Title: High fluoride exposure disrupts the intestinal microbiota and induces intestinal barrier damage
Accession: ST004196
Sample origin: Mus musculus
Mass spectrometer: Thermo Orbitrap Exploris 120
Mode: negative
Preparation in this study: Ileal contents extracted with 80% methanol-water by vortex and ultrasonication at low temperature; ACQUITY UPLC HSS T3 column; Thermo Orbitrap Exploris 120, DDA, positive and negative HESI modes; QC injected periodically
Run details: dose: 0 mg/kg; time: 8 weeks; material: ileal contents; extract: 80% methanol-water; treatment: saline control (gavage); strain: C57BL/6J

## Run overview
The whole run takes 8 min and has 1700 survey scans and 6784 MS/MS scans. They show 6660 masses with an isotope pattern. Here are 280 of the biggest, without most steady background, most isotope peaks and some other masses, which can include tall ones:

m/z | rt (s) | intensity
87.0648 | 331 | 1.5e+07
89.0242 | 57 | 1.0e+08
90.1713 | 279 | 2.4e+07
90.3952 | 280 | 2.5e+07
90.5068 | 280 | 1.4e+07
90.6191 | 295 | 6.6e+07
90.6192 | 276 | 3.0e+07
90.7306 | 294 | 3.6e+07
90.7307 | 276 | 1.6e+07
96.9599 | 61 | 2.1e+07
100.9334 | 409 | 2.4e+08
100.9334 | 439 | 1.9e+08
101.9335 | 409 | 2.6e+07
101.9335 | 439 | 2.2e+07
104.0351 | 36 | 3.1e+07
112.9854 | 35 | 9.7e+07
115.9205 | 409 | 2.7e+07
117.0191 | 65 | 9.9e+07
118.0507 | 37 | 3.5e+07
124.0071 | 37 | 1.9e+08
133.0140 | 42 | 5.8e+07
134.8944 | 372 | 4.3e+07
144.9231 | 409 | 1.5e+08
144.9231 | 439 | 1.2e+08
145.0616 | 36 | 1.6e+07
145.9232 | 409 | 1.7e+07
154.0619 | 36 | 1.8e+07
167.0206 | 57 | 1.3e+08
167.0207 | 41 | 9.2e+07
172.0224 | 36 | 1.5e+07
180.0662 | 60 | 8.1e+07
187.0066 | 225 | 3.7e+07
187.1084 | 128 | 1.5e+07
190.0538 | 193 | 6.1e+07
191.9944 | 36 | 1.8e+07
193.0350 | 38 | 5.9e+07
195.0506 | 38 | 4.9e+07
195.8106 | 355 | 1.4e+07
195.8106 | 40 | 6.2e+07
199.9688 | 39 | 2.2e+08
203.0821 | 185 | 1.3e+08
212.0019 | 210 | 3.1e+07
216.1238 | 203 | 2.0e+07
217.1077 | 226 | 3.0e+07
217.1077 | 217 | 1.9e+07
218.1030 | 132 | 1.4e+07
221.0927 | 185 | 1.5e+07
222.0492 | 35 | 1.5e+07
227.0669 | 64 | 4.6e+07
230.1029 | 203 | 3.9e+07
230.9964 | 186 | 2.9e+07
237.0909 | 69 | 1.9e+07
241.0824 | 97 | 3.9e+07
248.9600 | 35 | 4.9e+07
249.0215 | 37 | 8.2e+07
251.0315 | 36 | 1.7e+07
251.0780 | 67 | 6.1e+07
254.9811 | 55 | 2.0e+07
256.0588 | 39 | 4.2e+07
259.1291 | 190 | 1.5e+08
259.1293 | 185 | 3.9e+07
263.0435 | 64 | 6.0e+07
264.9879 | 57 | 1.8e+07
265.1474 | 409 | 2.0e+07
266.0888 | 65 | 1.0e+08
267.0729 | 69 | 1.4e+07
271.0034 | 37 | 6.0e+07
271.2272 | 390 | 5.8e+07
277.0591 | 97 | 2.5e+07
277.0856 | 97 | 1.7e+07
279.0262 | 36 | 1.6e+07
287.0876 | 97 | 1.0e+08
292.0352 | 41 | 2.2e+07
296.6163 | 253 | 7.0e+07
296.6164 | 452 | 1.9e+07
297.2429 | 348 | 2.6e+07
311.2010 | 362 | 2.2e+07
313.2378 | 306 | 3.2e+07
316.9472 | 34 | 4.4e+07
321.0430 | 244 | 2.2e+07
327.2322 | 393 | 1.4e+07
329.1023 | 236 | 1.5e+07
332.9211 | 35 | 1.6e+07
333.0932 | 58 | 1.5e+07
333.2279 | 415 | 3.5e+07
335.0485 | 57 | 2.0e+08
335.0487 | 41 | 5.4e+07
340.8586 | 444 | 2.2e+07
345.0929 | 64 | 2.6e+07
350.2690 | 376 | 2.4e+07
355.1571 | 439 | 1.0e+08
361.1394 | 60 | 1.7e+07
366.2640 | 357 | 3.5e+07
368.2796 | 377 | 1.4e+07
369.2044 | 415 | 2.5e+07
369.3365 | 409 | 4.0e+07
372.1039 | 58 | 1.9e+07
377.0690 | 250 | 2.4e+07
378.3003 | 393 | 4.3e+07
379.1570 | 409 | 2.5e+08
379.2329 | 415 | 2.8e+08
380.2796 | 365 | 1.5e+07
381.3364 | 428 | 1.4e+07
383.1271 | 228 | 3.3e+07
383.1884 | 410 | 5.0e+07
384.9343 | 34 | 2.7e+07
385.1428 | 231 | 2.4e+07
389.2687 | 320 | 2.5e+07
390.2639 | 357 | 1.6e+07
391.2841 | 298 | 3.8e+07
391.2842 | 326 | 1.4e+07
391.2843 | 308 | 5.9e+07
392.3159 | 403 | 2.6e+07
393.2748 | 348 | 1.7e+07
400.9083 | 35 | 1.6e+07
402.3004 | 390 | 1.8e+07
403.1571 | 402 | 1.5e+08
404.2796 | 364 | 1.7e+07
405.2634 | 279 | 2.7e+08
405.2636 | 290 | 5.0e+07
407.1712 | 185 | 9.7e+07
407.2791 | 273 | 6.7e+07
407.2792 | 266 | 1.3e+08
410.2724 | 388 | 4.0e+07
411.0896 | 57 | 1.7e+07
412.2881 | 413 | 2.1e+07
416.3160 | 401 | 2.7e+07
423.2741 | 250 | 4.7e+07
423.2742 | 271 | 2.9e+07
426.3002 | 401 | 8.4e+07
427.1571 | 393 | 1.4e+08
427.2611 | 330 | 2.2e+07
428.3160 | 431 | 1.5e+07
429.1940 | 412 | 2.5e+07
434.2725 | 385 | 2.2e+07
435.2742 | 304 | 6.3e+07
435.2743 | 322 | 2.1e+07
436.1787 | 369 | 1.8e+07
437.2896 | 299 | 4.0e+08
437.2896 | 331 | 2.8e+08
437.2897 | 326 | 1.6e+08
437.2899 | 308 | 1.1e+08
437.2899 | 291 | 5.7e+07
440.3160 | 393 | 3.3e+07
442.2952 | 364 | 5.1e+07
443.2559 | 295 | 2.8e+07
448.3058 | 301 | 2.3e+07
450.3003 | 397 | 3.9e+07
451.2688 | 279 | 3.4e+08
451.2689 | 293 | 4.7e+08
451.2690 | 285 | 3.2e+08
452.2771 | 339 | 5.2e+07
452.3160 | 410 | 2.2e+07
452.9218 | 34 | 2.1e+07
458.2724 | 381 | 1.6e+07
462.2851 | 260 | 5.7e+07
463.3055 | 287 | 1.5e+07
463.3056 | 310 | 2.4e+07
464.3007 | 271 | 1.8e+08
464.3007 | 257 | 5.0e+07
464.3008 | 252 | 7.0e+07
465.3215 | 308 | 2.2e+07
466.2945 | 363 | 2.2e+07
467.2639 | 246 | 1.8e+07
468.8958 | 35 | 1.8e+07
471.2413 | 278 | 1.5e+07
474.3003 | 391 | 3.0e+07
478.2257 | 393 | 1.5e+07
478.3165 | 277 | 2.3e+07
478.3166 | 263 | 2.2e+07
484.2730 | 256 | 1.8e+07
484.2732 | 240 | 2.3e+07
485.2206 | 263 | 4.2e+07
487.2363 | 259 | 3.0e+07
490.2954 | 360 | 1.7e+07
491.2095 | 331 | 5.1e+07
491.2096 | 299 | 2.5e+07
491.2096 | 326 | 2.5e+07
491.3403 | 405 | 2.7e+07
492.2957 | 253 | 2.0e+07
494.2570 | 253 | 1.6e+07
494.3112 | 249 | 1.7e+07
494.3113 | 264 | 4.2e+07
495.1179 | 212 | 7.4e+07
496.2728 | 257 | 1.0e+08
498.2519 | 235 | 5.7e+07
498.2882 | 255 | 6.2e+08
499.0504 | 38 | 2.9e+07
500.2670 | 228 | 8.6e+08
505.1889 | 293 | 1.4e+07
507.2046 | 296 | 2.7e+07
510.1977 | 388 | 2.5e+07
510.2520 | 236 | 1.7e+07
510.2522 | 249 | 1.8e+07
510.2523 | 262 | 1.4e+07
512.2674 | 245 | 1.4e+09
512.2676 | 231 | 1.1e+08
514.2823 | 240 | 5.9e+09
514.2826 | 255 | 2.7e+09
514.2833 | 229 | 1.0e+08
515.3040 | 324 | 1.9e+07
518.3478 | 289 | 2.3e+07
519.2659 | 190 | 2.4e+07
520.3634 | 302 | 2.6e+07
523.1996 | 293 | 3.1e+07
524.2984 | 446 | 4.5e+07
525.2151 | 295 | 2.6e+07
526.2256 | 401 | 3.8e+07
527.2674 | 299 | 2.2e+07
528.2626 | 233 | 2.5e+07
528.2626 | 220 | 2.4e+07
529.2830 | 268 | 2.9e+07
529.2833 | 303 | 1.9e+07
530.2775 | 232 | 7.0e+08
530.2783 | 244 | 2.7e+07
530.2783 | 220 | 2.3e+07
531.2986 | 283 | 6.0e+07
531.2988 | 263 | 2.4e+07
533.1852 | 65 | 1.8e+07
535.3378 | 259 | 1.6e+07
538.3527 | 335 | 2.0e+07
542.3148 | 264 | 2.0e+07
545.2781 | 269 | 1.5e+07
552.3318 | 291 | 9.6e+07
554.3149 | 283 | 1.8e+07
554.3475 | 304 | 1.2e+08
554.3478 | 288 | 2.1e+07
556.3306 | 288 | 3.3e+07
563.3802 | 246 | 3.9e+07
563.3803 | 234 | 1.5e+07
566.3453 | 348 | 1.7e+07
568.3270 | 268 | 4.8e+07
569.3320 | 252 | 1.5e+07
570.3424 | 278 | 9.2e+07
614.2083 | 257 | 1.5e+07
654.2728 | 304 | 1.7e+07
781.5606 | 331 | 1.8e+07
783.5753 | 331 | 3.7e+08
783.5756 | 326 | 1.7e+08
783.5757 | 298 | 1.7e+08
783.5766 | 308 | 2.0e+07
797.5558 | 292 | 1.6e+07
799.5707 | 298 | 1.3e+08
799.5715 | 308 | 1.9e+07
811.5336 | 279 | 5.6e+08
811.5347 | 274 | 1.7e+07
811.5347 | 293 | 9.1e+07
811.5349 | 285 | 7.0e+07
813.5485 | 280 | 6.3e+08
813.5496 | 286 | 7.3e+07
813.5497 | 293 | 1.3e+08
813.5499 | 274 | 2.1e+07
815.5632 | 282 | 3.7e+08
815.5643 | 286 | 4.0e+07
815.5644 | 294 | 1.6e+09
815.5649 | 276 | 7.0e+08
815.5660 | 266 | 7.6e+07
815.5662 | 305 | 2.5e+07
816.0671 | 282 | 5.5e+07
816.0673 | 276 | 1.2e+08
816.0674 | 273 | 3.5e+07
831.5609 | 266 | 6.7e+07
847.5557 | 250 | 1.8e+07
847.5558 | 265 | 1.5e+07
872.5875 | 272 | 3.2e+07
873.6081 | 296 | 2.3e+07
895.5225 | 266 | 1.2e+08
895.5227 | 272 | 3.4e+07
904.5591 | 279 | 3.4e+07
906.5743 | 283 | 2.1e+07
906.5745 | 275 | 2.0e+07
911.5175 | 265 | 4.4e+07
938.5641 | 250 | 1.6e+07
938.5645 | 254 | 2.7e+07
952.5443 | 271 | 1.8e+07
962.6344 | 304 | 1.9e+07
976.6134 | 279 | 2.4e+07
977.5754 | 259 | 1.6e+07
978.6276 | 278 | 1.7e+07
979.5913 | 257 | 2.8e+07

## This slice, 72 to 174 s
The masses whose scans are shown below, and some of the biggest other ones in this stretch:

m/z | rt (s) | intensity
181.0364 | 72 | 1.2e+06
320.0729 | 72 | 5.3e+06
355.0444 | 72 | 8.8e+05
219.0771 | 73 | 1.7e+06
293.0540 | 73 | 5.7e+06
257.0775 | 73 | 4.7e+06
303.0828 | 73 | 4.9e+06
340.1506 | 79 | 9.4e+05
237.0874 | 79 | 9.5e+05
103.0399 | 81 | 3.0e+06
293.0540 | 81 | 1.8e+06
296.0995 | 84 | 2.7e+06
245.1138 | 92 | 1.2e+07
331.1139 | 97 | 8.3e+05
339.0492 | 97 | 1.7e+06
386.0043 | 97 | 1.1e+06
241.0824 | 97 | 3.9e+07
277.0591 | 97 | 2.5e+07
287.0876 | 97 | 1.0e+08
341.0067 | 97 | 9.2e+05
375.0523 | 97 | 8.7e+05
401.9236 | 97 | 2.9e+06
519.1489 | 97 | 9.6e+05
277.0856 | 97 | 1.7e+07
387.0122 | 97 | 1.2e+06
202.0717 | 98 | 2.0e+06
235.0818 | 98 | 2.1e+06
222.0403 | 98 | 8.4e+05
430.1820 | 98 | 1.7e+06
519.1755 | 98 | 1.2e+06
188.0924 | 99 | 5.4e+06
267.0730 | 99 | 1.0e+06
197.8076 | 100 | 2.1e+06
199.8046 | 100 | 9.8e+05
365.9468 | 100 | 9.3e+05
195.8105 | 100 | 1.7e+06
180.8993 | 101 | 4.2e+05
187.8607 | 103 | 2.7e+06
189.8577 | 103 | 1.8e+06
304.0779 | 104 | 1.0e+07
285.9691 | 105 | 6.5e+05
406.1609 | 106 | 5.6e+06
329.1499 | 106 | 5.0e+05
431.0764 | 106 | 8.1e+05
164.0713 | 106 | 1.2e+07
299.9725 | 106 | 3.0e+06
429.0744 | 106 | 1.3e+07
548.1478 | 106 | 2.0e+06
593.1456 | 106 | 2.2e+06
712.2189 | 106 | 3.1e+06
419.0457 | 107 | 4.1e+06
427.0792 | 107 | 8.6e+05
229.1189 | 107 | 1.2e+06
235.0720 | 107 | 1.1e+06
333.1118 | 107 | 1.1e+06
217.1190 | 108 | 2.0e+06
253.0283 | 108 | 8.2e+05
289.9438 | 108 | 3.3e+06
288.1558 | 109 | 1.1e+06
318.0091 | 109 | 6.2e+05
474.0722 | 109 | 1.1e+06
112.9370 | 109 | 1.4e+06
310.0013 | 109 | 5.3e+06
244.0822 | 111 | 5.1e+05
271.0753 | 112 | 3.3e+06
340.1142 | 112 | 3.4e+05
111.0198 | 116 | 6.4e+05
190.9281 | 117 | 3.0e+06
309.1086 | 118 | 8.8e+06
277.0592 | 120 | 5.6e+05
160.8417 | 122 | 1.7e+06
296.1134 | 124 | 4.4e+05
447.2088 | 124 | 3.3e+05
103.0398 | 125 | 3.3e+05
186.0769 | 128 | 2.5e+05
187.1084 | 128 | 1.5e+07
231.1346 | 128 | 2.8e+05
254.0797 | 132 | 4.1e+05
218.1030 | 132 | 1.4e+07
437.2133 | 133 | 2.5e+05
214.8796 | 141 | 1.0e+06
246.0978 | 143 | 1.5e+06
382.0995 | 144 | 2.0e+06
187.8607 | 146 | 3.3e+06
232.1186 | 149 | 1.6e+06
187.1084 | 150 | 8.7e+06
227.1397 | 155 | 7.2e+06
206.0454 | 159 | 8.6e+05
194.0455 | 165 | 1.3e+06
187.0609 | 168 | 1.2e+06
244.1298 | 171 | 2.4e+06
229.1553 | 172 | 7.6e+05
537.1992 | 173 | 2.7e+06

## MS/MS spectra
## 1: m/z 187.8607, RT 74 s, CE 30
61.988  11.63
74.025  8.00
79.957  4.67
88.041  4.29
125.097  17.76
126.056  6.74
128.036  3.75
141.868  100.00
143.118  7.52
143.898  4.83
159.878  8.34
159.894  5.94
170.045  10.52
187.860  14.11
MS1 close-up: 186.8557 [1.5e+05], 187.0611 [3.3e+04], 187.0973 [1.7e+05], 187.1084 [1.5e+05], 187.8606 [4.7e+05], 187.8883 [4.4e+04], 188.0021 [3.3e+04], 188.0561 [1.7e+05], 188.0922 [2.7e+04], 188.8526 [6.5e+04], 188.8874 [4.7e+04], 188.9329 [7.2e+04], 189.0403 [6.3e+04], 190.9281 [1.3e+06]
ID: Likely inorganic or metal-containing ion. Confidence 0.80. The spectrum may be mixed.

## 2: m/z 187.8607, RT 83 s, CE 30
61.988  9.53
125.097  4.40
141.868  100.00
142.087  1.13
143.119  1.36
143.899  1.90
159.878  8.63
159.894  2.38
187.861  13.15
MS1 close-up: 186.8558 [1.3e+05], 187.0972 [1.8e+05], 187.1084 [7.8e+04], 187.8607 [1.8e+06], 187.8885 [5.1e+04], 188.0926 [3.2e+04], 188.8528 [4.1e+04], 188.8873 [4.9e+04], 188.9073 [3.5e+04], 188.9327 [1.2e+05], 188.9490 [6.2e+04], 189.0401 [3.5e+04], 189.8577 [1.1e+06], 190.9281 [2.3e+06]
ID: Likely inorganic or metal-containing ion. Confidence 0.80.

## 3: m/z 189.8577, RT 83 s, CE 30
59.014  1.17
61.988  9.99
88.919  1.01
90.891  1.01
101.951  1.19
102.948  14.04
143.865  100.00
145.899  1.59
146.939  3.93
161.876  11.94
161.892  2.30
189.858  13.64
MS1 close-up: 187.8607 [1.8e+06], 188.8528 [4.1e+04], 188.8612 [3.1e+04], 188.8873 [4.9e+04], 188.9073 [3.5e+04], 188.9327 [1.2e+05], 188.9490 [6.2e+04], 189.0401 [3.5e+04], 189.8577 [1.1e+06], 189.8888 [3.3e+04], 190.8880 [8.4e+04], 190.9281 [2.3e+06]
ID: Likely inorganic or metal-containing ion. This scan alone may not settle the call. Confidence 0.78.

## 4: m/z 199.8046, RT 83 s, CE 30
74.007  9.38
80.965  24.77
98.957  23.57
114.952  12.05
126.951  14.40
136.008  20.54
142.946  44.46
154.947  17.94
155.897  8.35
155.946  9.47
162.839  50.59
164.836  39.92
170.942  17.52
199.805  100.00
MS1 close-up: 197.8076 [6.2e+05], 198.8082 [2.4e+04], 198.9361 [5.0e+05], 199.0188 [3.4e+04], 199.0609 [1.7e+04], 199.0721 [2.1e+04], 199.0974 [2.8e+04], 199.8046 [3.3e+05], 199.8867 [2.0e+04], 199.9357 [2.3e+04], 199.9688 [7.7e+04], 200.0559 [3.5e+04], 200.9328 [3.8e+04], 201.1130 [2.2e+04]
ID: Likely inorganic or metal-containing ion. Confidence 0.80.

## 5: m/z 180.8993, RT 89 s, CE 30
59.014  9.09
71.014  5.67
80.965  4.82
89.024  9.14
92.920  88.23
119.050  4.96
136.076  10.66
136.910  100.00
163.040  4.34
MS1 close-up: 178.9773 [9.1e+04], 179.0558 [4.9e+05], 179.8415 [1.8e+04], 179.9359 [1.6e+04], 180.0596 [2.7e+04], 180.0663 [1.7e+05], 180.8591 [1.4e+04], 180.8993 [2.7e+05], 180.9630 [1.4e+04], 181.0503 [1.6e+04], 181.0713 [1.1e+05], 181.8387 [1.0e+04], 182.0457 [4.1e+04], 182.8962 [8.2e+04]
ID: Likely inorganic or metal-containing ion. This scan alone may not settle the call. Confidence 0.78.

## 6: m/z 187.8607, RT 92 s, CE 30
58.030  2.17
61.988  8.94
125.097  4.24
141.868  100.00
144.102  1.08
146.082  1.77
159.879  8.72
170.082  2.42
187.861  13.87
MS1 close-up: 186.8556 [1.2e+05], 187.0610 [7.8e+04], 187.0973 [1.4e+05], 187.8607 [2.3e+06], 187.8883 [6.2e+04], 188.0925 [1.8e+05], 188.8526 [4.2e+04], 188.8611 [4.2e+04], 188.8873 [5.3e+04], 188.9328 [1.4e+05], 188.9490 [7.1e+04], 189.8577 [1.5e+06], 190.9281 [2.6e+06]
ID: Likely inorganic or metal-containing ion. Confidence 0.80.

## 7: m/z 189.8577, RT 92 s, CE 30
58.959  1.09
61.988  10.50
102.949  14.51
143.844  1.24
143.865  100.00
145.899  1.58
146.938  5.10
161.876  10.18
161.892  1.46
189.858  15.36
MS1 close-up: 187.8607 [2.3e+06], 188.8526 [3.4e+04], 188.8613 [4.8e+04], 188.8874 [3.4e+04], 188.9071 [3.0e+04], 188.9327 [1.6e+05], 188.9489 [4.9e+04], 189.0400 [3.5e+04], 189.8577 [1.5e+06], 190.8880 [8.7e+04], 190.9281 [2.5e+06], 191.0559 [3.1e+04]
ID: Likely inorganic or metal-containing ion. This scan alone may not settle the call. Confidence 0.78.

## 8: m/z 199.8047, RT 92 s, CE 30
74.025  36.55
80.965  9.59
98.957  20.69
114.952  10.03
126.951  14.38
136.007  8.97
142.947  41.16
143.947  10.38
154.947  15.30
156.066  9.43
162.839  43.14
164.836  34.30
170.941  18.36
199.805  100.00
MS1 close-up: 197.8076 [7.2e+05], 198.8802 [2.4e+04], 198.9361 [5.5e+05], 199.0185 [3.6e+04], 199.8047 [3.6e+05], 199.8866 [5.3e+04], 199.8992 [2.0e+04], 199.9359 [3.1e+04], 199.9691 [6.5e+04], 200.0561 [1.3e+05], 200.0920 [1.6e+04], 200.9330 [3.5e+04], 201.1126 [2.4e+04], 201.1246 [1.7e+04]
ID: Likely inorganic or metal-containing ion. Confidence 0.80. The spectrum may be mixed.

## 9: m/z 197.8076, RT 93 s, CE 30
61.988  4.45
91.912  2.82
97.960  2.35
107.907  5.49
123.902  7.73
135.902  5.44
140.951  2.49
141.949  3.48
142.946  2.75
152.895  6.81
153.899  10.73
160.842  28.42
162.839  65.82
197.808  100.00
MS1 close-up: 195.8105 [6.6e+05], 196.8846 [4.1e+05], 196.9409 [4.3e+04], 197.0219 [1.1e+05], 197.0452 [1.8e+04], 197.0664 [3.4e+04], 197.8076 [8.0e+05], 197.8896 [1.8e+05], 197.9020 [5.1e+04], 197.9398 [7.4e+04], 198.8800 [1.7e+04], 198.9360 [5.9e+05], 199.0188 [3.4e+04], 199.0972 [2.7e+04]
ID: Likely inorganic or metal-containing ion. Confidence 0.80.

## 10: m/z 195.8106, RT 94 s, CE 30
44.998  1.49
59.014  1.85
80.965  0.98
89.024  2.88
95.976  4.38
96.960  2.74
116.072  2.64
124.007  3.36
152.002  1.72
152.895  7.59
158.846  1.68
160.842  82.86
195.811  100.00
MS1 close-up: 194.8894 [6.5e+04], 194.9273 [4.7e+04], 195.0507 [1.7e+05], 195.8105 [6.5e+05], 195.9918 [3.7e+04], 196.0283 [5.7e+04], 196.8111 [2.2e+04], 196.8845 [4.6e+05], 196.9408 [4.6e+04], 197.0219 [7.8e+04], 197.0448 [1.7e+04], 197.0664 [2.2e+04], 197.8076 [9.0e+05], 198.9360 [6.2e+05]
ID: Likely inorganic or metal-containing ion. This scan alone may not settle the call. Confidence 0.75.

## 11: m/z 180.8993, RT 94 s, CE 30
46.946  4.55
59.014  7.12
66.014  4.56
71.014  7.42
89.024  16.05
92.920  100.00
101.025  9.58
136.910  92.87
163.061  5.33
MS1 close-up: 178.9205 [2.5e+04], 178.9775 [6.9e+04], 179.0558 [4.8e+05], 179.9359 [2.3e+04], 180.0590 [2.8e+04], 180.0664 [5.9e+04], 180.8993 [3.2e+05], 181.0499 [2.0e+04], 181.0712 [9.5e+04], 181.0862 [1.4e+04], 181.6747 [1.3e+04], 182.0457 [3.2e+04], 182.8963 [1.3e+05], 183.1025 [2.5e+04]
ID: Likely inorganic or metal-containing ion. Confidence 0.80.

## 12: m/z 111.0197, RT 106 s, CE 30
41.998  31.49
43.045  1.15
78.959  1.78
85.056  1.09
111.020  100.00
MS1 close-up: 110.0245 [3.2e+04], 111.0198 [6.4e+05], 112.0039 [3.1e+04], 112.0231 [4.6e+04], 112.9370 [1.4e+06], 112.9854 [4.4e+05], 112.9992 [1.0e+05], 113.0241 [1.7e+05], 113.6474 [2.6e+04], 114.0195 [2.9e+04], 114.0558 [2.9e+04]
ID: Ion C4H3N2O2-, likely [M-H]- of C4H4N2O2; structure open. Confidence 0.78.
Peak formulas, by exact mass:
m/z 41.998 CNO-
m/z 111.020 C4H3N2O2- precursor
Ranked candidates for C4H4N2O2 [M-H]-:
Uracil, O=c1cc[nH]c(=O)[nH]1 0.41
other 0.59

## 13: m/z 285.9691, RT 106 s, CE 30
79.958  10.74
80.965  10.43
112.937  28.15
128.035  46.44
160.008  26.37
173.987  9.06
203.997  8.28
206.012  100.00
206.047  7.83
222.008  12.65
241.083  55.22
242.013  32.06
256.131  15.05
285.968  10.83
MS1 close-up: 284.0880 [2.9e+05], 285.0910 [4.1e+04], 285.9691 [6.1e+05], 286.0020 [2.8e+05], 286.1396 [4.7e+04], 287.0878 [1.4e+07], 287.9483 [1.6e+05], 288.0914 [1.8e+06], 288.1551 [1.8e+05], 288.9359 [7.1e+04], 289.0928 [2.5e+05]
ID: Neutral losses: SO3 to 206.012.

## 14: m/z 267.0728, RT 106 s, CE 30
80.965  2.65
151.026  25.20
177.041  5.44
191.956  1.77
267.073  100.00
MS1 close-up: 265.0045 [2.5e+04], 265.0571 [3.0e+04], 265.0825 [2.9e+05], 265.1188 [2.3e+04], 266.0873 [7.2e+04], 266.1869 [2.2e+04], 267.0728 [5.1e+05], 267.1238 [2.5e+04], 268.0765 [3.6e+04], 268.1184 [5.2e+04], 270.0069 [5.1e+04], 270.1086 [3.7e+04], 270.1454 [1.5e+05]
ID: Ion C10H11N4O5-, likely [M-H]- of C10H12N4O5; structure open. Confidence 0.83.
Peak formulas, by exact mass:
m/z 151.026 C5H3N4O2-
m/z 177.041 C7H5N4O2-
m/z 267.073 C10H11N4O5- precursor
Ranked candidates for C10H12N4O5 [M-H]-:
O=c1[nH]cnc2c1[nH]c(=O)n2C1CC(O)C(CO)O1 0.13
Oxetanocin X, OCC1OC(n2cnc3c(O)nc(O)nc32)C1CO 0.07
O=c1[nH]c(=O)c2ncn(C3CC(O)C(CO)O3)c2[nH]1 0.06
other 0.74

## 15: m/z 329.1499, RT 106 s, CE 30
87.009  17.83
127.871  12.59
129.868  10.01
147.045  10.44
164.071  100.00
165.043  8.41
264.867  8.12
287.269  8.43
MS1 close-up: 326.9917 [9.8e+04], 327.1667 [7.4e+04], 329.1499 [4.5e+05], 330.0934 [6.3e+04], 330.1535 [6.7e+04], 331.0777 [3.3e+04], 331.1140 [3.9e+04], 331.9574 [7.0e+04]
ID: The ion is C18H21N2O4-. Confidence 0.97.
Peak formulas, by exact mass:
m/z 87.009 C3H3O3-
m/z 147.045 C9H7O2-
m/z 164.071 C9H10NO2-

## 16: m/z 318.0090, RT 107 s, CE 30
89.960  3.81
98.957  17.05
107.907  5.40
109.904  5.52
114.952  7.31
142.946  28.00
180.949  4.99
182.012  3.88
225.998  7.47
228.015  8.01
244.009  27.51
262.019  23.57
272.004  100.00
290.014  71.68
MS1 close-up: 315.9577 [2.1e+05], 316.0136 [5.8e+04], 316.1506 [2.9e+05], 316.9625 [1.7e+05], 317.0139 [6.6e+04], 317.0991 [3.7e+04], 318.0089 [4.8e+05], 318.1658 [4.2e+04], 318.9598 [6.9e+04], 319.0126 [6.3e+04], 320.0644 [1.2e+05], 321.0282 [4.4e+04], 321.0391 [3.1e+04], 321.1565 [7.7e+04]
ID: Neutral losses: CO to 290.014, CH2O2 to 272.004, C2H2O3 to 244.009. Candidate ion formulas, none certain: C10H8NO11-, score 0.89. If C10H8NO11-: fragments: 290.014 C9H8NO10-, 272.004 C9H6NO9-, 262.019 C8H8NO9-, 244.009 C8H6NO8-, 228.015 C8H6NO7-.

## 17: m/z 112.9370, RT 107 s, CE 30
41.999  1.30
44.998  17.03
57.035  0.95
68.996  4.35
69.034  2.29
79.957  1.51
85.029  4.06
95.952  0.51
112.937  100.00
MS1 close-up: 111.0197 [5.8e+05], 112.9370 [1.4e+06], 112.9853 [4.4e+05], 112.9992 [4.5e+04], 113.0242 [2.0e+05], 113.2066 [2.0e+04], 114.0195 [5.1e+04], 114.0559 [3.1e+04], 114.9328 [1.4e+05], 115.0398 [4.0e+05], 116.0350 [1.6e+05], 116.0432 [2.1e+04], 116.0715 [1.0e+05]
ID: No annotation.

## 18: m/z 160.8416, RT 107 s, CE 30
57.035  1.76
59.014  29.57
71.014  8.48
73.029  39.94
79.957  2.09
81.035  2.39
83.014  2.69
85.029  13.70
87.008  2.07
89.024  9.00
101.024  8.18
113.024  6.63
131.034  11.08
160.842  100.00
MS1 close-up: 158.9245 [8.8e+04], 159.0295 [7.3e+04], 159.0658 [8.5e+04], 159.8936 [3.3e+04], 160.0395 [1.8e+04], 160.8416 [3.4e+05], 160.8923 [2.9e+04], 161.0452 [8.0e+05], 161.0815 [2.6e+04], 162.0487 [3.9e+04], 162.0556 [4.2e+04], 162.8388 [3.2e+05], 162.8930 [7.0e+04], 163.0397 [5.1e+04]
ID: No annotation. The spectrum may be mixed.

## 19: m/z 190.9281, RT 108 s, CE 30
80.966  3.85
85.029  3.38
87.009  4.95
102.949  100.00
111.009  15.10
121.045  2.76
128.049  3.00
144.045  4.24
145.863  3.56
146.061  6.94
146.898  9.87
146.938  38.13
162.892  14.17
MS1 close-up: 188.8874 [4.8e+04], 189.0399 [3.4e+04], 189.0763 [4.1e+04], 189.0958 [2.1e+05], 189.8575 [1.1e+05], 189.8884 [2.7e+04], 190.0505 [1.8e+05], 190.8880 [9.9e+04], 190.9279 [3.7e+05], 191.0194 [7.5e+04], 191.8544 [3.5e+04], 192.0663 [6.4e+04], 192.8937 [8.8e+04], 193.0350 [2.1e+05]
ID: Likely inorganic or metal-containing ion. Confidence 0.80.

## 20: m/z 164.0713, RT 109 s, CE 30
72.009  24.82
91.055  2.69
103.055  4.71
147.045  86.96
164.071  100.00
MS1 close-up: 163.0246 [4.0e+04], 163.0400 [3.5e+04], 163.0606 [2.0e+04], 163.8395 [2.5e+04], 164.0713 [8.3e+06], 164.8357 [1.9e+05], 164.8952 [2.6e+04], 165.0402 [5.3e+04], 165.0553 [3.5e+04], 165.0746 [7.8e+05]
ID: Phenylalanine, NC(Cc1ccccc1)C(=O)O or a close isomer (C9H11NO2, [M-H]-). Confidence 0.96. Likely class: Carboxylic acids and derivatives.
Peak formulas, by exact mass:
m/z 72.009 C2H2NO2-
m/z 103.055 C8H7-
m/z 147.045 C9H7O2-
m/z 164.071 C9H10NO2- precursor
Ranked candidates for C9H11NO2 [M-H]-:
Phenylalanine, NC(Cc1ccccc1)C(=O)O 0.48
other 0.52

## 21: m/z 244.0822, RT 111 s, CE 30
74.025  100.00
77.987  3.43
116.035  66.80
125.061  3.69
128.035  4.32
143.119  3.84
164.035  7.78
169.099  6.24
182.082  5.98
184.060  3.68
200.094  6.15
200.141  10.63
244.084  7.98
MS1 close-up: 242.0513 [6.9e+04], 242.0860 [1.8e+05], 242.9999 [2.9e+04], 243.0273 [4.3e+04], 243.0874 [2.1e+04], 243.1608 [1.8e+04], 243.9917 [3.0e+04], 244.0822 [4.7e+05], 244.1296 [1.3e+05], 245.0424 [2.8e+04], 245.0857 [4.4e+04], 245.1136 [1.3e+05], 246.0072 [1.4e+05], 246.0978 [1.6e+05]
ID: The ion is C10H14NO6-. Confidence 1.00. Likely class: Carboxylic acids and derivatives.
Peak formulas, by exact mass:
m/z 74.025 C2H4NO2-
m/z 116.035 C4H6NO3-
m/z 128.035 C5H6NO3-
m/z 164.035 C8H6NO3-
m/z 182.082 C9H12NO3-
m/z 244.084 C10H14NO6- precursor

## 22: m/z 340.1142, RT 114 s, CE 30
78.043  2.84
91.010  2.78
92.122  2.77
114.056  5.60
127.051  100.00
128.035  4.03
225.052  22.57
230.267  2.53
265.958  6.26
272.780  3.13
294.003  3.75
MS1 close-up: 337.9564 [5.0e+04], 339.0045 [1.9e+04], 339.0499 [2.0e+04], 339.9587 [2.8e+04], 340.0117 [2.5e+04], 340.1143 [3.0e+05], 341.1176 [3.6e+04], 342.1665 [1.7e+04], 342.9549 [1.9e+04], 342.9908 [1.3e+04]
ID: Ion C14H18N3O7-, likely [M-H]- of C14H19N3O7; structure open. Confidence 0.98.
Peak formulas, by exact mass:
m/z 114.056 C5H8NO2-
m/z 127.051 C5H7N2O2-
m/z 128.035 C5H6NO3-
m/z 225.052 C9H9N2O5-
Ranked candidates for C14H19N3O7 [M-H]-:
O=C(O)CC(NC(=O)C1CCC(=O)N1)C(=O)N1CCCC1C(=O)O (in silico) 0.23
other 0.77

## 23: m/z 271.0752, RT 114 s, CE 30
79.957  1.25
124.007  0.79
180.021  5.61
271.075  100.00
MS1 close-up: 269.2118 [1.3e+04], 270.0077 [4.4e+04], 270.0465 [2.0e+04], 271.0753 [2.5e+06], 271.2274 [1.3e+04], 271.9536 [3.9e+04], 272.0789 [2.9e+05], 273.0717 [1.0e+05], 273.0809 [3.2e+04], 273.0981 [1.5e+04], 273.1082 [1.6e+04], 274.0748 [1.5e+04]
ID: Ion C11H15N2O4S-, likely [M-H]- of C11H16N2O4S; structure open. Confidence 1.00. Likely class: Carboxylic acids and derivatives.
Peak formulas, by exact mass:
m/z 124.007 C2H6NO3S-
m/z 271.075 C11H15N2O4S- precursor
Ranked candidates for C11H16N2O4S [M-H]-:
NC(Cc1ccccc1)C(=O)NCCS(=O)(=O)O (in silico) 0.23
other 0.77

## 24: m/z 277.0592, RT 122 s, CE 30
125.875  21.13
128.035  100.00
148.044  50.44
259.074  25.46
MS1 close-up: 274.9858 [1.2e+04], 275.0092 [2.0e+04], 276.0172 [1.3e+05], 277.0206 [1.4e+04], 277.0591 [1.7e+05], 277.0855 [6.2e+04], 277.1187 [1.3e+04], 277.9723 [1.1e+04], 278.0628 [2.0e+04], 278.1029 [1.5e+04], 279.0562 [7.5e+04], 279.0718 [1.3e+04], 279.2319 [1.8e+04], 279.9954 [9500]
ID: [M+Cl]- of C10H14N2O5, probably Thymidine, Cc1cn(C2CC(O)C(CO)O2)c(=O)[nH]c1=O. This scan alone may not settle the call. Confidence 0.81.
Peak formulas, by exact mass:
m/z 128.035 C5H6NO3-
Ranked candidates for C10H14N2O5 [M+Cl]-:
Thymidine, Cc1cn(C2CC(O)C(CO)O2)c(=O)[nH]c1=O 0.81
other 0.19

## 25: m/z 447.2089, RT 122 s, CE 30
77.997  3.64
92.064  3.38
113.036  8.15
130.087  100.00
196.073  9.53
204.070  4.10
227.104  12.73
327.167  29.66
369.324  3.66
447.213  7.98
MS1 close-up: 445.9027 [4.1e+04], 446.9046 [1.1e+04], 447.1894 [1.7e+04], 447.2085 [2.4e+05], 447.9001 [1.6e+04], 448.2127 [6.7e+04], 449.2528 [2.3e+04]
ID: Ion C18H31N4O9-, likely [M-H]- of C18H32N4O9; structure open. Confidence 0.99.
Peak formulas, by exact mass:
m/z 113.036 C4H5N2O2-
m/z 130.087 C6H12NO2-
m/z 196.073 C8H10N3O3-
m/z 227.104 C10H15N2O4-
m/z 327.167 C14H23N4O5-
m/z 447.213 C18H31N4O9- precursor
Ranked candidates for C18H32N4O9 [M-H]-:
CC(=O)NC1C(NC(=O)CC(N)C(=O)NC(CC(C)C)C(=O)O)OC(CO)C(O)C1O (in silico) 0.09
CCC(C)C(NC(=O)C(N)CC(=O)NC1OC(CO)C(O)C(O)C1NC(C)=O)C(=O)O (in silico) 0.04
other 0.87

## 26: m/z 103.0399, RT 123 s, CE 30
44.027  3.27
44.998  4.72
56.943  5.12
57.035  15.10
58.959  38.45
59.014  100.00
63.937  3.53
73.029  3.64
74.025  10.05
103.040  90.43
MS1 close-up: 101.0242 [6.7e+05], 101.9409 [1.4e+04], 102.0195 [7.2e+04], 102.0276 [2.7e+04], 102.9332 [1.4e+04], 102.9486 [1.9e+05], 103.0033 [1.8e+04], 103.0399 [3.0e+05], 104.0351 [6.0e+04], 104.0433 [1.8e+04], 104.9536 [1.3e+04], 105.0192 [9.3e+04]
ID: The ion is C4H7O3-. Confidence 1.00.
Peak formulas, by exact mass:
m/z 44.998 CHO2-
m/z 57.035 C3H5O-
m/z 59.014 C2H3O2-
m/z 103.040 C4H7O3- precursor

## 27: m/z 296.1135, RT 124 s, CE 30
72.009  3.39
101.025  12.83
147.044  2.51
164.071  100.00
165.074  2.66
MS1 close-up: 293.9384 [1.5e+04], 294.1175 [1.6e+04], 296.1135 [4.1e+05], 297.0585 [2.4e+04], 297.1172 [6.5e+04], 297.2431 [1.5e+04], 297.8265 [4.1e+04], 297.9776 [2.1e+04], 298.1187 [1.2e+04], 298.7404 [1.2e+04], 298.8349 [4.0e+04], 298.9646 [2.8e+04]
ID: Ion C14H18NO6-, likely [M-H]- of C14H19NO6; structure open. Confidence 0.98. Likely class: Carboxylic acids and derivatives.
Peak formulas, by exact mass:
m/z 101.025 C4H5O3-
m/z 164.071 C9H10NO2-
Ranked candidates for C14H19NO6 [M-H]-:
O=C(O)C(Cc1ccccc1)NC1OC(CO)C(O)C1O 0.25
O=C(O)C(Cc1ccccc1)NCC(=O)C(O)C(O)CO 0.15
O=C(O)C(Cc1ccccc1)NCC1(O)OCC(O)C1O 0.09
O=C(O)C(Cc1ccccc1)NC1OCC(O)C(O)C1O (in silico) 0.04
other 0.47

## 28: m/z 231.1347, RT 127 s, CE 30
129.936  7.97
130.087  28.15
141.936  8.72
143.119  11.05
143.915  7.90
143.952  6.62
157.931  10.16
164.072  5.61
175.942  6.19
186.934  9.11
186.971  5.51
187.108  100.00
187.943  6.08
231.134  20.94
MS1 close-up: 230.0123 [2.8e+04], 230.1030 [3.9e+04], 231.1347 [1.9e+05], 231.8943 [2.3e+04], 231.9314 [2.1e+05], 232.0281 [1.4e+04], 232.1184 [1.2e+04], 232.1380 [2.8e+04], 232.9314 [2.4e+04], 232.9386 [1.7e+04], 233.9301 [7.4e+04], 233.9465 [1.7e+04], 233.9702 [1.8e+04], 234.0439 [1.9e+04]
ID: Ion C10H19N2O4-, likely [M-H]- of C10H20N2O4; structure open. Confidence 1.00. Likely class: Carboxylic acids and derivatives.
Peak formulas, by exact mass:
m/z 130.087 C6H12NO2-
m/z 143.119 C7H15N2O-
m/z 164.072 C9H10NO2-
m/z 187.108 C8H15N2O3-
m/z 231.134 C10H19N2O4- precursor
Ranked candidates for C10H20N2O4 [M-H]-:
Threonylleucine, CC(C)CC(NC(=O)C(N)C(C)O)C(=O)O 0.24
Thr-Ile, CCC(C)C(NC(=O)C(N)C(C)O)C(=O)O 0.13
other 0.63

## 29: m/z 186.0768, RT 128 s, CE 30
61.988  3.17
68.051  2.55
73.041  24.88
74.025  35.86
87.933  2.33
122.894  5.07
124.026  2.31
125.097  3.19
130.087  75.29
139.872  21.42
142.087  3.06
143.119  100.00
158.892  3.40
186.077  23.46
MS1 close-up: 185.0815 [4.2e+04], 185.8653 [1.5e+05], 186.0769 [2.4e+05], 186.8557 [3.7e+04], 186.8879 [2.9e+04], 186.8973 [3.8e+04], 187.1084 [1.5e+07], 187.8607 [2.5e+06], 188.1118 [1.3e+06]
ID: Ion C8H12NO4-, likely [M-H]- of C8H13NO4; structure open. Much of the strong signal is not assigned to this ion.

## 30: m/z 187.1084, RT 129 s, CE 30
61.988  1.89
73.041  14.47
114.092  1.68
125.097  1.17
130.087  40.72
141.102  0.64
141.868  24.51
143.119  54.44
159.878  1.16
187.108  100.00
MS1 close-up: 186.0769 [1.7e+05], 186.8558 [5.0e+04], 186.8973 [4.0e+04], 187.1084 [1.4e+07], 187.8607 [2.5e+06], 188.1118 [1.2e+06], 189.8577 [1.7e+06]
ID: The ion is C8H15N2O3-. Confidence 1.00. Likely class: Carboxylic acids and derivatives.
Peak formulas, by exact mass:
m/z 73.041 C2H5N2O-
m/z 130.087 C6H12NO2-
m/z 143.119 C7H15N2O-
m/z 187.108 C8H15N2O3- precursor

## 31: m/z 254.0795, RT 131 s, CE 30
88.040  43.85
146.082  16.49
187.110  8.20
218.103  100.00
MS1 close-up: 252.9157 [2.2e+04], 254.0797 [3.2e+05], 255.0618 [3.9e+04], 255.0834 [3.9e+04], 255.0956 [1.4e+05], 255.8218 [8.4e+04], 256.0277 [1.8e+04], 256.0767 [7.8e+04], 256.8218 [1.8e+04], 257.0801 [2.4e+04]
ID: pantothenic acid, CC(C)(CO)C(O)C(=O)NCCC(=O)O; C9H17NO5, [M+Cl]-. No standard was run. Confidence 0.96. Likely class: Organooxygen compounds.
Peak formulas, by exact mass:
m/z 88.040 C3H6NO2-
m/z 146.082 C6H12NO3-
m/z 218.103 C9H16NO5-
Ranked candidates for C9H17NO5 [M+Cl]-:
pantothenic acid, CC(C)(CO)C(O)C(=O)NCCC(=O)O 0.96
other 0.04

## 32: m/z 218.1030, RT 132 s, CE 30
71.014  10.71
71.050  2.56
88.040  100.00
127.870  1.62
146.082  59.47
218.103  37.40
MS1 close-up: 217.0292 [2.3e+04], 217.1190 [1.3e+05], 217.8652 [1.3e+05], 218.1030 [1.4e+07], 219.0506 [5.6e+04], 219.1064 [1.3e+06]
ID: Appears at about the same time as scan 31, and together they fit one molecule, C9H17NO5, as [M+Cl]- there and [M-H]- here. That would make the ion C9H16NO5-.
Peak formulas, by exact mass:
m/z 71.014 C3H3O2-
m/z 88.040 C3H6NO2-
m/z 146.082 C6H12NO3-
m/z 218.103 C9H16NO5- precursor

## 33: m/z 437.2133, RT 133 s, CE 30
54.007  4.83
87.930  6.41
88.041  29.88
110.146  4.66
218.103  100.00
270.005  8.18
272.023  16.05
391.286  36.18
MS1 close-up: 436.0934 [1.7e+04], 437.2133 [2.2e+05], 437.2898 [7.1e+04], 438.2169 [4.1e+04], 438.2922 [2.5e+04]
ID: Appears at about the same time as scan 31, and together they fit one molecule, C9H17NO5, as [M+Cl]- there and [2M-H]- here. That would make the ion C18H33N2O10-.
Peak formulas, by exact mass:
m/z 88.041 C3H6NO2-
m/z 218.103 C9H16NO5-

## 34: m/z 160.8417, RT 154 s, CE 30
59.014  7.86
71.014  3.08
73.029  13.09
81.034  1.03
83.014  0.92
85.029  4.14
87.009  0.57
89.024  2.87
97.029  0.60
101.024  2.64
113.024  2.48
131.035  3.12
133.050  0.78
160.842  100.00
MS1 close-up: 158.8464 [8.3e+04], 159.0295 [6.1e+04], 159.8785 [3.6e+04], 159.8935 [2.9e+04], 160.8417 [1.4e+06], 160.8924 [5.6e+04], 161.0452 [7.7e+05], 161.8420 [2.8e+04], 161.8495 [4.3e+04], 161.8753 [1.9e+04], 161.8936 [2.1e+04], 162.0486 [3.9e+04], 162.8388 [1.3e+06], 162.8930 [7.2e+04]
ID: Unassigned.

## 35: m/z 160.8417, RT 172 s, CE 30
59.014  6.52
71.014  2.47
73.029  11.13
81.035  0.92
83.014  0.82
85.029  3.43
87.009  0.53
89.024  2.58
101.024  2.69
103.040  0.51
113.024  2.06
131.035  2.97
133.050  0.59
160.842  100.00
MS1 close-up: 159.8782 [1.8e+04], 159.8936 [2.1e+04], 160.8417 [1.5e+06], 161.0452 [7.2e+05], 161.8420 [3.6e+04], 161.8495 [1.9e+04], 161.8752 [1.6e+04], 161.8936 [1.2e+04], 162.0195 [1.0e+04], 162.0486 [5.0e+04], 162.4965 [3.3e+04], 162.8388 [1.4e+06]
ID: No confident match or formula.

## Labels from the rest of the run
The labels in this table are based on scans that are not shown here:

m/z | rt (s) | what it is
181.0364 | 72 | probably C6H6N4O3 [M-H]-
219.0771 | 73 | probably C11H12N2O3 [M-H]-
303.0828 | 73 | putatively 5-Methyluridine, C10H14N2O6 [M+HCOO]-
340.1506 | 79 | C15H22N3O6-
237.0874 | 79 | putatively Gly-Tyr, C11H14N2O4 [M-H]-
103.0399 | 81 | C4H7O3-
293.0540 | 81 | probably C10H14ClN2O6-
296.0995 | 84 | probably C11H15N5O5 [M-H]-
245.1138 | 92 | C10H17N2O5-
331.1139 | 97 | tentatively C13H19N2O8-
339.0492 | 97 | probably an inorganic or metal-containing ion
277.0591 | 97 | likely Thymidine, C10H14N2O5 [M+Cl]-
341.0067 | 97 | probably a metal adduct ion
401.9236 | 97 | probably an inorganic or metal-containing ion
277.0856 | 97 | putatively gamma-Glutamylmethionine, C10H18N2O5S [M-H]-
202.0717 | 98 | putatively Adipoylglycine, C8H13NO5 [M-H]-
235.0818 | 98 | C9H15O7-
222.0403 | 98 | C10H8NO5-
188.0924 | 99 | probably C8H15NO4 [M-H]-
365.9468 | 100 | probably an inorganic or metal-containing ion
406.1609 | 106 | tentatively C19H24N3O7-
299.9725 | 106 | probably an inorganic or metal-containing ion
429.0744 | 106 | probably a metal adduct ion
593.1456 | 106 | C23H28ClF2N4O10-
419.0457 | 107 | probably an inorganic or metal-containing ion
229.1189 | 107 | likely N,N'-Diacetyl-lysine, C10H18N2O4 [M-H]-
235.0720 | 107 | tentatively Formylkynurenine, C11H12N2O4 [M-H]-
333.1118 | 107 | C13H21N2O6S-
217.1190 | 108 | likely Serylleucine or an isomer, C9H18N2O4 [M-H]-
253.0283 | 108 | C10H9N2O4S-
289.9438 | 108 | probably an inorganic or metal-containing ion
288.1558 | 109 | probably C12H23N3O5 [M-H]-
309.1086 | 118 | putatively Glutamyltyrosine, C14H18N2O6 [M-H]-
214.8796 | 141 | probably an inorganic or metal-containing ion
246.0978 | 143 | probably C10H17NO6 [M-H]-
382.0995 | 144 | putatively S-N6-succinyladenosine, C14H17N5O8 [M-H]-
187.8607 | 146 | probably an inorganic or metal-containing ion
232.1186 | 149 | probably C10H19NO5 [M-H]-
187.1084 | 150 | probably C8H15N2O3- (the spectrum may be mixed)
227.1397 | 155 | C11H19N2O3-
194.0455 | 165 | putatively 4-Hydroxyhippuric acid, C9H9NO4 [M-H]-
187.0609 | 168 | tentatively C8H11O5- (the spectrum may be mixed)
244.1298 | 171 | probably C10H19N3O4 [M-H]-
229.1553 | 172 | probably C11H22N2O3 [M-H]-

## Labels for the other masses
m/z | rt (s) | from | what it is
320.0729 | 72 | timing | probably [M+NO3]- of the molecule that gives 303.0828 (putatively 5-Methyluridine)
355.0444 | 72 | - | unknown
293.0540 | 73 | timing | probably [M+Cl]- of the molecule that gives 303.0828 (putatively 5-Methyluridine)
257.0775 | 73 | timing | probably [M-H]- of the molecule that gives 303.0828 (putatively 5-Methyluridine)
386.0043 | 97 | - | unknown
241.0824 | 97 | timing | probably [M-H]- of the molecule that gives 277.0591 (likely Thymidine)
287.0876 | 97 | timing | probably [M+HCOO]- of the molecule that gives 277.0591 (likely Thymidine)
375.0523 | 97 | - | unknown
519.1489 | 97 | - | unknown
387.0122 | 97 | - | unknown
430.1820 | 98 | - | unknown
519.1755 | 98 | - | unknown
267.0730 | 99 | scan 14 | probably C10H12N4O5 [M-H]-
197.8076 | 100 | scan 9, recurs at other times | probably an inorganic or metal-containing ion (perhaps background, or a peak's tail)
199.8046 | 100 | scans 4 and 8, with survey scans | probably an isotope peak of 197.8076
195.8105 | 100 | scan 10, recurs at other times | probably an inorganic or metal-containing ion (perhaps background, or a peak's tail)
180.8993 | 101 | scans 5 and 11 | probably an inorganic or metal-containing ion
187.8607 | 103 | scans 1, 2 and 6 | probably an inorganic or metal-containing ion
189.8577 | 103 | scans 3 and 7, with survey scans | probably an isotope peak of 187.8607
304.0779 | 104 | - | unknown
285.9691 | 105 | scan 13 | unknown
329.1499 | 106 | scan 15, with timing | probably [2M-H]- of the molecule that gives 164.0713 (Phenylalanine or an isomer)
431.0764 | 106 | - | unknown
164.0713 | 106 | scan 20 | Phenylalanine or an isomer, C9H11NO2 [M-H]-
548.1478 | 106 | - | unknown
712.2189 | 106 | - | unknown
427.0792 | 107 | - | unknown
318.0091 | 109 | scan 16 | unknown
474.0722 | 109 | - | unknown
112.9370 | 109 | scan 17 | unknown
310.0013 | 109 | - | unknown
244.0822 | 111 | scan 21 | C10H14NO6-
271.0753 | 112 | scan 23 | probably C11H16N2O4S [M-H]-
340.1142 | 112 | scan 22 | probably C14H19N3O7 [M-H]-
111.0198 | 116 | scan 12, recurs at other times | probably C4H4N2O2 [M-H]- (perhaps background, or a peak's tail)
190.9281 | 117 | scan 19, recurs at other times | probably an inorganic or metal-containing ion (perhaps background, or a peak's tail)
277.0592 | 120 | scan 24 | likely Thymidine, C10H14N2O5 [M+Cl]-
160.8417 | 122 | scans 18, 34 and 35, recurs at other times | unknown (perhaps background, or a peak's tail)
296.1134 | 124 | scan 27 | probably C14H19NO6 [M-H]-
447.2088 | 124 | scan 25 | probably C18H32N4O9 [M-H]-
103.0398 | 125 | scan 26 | C4H7O3-
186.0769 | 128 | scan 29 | probably C8H13NO4 [M-H]- (the spectrum may be mixed)
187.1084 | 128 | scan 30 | C8H15N2O3-
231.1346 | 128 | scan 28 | probably C10H20N2O4 [M-H]-
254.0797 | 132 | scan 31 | pantothenic acid, C9H17NO5 [M+Cl]-
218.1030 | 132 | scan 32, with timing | probably [M-H]- of the molecule that gives 254.0797 (pantothenic acid)
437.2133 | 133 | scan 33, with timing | probably [2M-H]- of the molecule that gives 254.0797 (pantothenic acid)
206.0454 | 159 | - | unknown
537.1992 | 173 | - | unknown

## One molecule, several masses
- At 73 s, 4 masses probably come from one molecule, putatively 5-Methyluridine (C10H14N2O6): 303.0828 [M+HCOO]-, 257.0775 [M-H]-, 293.0540 [M+Cl]- and 320.0729 [M+NO3]-.
- At 97 s, 3 masses probably come from one molecule, likely Thymidine (C10H14N2O5): 277.0591 [M+Cl]-, 241.0824 [M-H]- and 287.0876 [M+HCOO]-.
- At 106 s, 2 masses probably come from one molecule, Phenylalanine or an isomer (C9H11NO2): 164.0713 [M-H]- and 329.1499 [2M-H]-.
- At 132 s, 3 masses probably come from one molecule, pantothenic acid (C9H17NO5): 254.0797 [M+Cl]-, 218.1030 [M-H]- and 437.2133 [2M-H]-.